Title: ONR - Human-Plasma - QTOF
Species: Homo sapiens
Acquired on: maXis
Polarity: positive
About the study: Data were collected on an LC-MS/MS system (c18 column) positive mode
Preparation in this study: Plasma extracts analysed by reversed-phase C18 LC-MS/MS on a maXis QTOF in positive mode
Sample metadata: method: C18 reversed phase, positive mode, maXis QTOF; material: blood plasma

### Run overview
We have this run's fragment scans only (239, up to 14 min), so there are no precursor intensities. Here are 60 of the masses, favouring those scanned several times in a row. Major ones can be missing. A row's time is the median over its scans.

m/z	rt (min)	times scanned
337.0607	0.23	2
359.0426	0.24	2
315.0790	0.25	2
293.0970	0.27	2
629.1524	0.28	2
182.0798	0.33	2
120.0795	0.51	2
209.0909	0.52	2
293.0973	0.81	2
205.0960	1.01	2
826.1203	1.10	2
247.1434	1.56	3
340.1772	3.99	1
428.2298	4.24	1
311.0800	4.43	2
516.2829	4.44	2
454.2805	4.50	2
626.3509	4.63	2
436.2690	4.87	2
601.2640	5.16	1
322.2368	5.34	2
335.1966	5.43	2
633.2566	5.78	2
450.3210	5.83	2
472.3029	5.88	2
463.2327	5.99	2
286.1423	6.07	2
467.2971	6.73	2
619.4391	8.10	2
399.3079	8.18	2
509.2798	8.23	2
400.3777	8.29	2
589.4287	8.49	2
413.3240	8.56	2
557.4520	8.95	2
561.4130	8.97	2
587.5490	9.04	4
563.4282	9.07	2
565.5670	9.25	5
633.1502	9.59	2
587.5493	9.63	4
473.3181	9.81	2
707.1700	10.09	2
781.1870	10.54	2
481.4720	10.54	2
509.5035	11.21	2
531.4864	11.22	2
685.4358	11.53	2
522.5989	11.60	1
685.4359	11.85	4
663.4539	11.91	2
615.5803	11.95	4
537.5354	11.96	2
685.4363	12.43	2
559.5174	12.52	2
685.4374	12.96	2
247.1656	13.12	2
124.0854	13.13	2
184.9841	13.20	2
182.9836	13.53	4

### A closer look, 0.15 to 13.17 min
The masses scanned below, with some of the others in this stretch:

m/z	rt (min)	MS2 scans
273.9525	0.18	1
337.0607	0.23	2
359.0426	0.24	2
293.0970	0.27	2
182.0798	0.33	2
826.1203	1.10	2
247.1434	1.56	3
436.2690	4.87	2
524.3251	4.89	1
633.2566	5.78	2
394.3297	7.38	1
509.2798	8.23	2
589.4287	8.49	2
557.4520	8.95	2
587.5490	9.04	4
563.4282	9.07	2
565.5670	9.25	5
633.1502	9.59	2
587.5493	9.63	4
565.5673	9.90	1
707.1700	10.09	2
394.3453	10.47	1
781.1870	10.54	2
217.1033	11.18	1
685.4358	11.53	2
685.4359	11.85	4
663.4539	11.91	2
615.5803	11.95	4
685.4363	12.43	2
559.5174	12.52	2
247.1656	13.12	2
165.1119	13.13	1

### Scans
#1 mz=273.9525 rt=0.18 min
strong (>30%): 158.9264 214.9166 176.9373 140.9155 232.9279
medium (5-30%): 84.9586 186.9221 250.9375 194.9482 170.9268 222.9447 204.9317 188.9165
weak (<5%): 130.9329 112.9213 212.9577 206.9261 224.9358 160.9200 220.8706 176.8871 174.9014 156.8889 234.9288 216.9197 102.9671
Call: Reads as inorganic or metal-containing ion. (p = 0.80)

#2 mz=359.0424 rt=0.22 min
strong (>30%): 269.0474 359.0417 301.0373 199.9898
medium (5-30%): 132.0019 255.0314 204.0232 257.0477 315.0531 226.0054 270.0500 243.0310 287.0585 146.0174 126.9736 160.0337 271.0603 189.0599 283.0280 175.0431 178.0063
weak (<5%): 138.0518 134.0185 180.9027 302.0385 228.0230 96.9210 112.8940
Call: Tentative formulas, best first: C15H11N4O5S+, score 0.33. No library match.

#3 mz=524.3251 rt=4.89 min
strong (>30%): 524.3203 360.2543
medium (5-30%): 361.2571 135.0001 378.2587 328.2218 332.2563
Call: Ion formula probably C28H46NO8+. This scan alone may not settle the call.

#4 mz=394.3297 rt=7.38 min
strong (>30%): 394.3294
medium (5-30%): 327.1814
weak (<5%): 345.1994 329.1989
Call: Ion formula probably C22H45NNaO3+. Another ion of the same compound would help confirm this.

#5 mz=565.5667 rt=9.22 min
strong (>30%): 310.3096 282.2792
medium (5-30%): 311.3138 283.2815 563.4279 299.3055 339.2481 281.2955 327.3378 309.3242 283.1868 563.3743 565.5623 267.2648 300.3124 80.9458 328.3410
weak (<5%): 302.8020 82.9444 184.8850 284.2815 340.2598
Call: The ion is C36H73N2O2+. This scan alone may not settle the call.

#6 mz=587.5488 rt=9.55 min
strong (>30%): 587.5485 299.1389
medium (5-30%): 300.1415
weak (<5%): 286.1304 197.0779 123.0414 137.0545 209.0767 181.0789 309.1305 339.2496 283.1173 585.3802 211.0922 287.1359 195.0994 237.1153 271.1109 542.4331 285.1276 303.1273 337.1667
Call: Ion formula probably C36H72N2NaO2+. Another ion of the same compound would help confirm this.

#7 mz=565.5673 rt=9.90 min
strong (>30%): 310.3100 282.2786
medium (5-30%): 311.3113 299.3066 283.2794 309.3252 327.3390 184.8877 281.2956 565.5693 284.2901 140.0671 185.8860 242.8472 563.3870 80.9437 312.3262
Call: Ion formula probably C36H73N2O2+. This spectrum alone may not be enough to confirm it. (p = 0.66).
Peaks:
310.3100 = C20H40NO+
309.3252 = C20H41N2+
284.2901 = C18H38NO+
282.2786 = C18H36NO+
Structure candidates for C36H72N2O2 [M+H]+, most likely first:
N-[2-(hexadecanoylamino)ethyl]octadecanamide, CCCCCCCCCCCCCCCCCC(=O)NCCNC(=O)CCCCCCCCCCCCCCC, p=0.10
CCCCCCCCCCCCCCCC(=O)NCCN(CC)C(=O)CCCCCCCCCCCCCCC (in silico), p=0.04
none of these, p=0.86

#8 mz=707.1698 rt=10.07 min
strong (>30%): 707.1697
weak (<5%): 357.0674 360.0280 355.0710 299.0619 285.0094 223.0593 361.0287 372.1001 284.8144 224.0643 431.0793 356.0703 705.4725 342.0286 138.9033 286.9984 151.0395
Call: Reads as siloxane background ion. This scan alone may not settle the call. (p = 0.93)

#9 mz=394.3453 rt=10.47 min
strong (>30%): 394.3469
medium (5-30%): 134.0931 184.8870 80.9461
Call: Ion formula probably C28H44N+.

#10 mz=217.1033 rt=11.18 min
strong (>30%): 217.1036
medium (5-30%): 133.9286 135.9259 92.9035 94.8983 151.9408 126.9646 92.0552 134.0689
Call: Reads as inorganic or metal-containing ion. (p = 0.80)

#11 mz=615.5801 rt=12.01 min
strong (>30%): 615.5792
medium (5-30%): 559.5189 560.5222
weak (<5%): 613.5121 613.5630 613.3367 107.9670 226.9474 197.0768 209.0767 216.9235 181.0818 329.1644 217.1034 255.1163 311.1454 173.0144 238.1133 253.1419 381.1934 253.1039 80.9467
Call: Reads as inorganic or metal-containing ion. (p = 0.80)

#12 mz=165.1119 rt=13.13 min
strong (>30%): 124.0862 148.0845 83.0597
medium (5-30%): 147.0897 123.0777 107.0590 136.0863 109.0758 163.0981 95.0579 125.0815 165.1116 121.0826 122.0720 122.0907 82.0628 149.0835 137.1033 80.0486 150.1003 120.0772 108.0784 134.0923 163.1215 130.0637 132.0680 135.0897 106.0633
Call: Ion formula probably C8H13N4+. (p = 0.81).
Peaks:
165.1116 = precursor
148.0845 = C8H10N3+ (loss of NH3)
136.0863 = C7H10N3+ (loss of CH3N)
125.0815 = C5H9N4+ (loss of C3H4)
124.0862 = C6H10N3+ (loss of C2H3N)
109.0758 = C6H9N2+ (loss of C2H4N2)
108.0784 = C7H10N+ (loss of CH3N3)
107.0590 = C6H7N2+ (loss of C2H6N2)
106.0633 = C7H8N+ (loss of CH5N3)
83.0597 = C4H7N2+ (loss of C4H6N2)
80.0486 = C5H6N+ (loss of C3H7N3)

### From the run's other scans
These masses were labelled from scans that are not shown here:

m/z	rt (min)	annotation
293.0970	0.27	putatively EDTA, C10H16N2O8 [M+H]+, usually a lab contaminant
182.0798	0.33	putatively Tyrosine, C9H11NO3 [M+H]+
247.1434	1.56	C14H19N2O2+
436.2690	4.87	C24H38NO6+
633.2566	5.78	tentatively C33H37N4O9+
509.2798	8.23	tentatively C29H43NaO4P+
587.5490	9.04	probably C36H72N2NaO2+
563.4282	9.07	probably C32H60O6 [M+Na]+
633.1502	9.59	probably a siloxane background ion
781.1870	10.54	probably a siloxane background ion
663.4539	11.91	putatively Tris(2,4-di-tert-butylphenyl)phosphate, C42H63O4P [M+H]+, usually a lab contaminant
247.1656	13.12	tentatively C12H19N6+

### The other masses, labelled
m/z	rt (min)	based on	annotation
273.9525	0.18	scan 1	probably an inorganic or metal-containing ion
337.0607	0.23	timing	probably [M+2Na-H]+ of the molecule that gives 293.0970 (putatively EDTA), usually a lab contaminant
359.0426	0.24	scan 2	unknown
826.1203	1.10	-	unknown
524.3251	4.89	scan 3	tentatively C28H46NO8+
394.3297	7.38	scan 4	tentatively C22H45NNaO3+
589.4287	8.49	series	probably an ethoxylated polymer, in a series with steps of C2H4O
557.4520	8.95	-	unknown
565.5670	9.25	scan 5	probably C36H73N2O2+
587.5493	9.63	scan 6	tentatively C36H72N2NaO2+
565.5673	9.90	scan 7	tentatively C36H73N2O2+
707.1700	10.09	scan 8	probably a siloxane background ion
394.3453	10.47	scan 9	tentatively C28H44N+
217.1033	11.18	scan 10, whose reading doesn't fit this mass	unknown
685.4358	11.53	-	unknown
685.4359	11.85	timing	probably [M+Na]+ of the molecule that gives 663.4539 (putatively Tris(2,4-di-tert-butylphenyl)phosphate), usually a lab contaminant
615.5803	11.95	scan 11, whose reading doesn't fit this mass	unknown
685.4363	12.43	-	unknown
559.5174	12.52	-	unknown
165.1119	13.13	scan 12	tentatively C8H13N4+

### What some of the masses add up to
- At 0.27 min, 2 masses probably come from one molecule, putatively EDTA (C10H16N2O8), usually a lab contaminant: 293.0970 [M+H]+ and 337.0607 [M+2Na-H]+.
- At 11.91 min, 2 masses probably come from one molecule, putatively Tris(2,4-di-tert-butylphenyl)phosphate (C42H63O4P), usually a lab contaminant: 663.4539 [M+H]+ and 685.4359 [M+Na]+.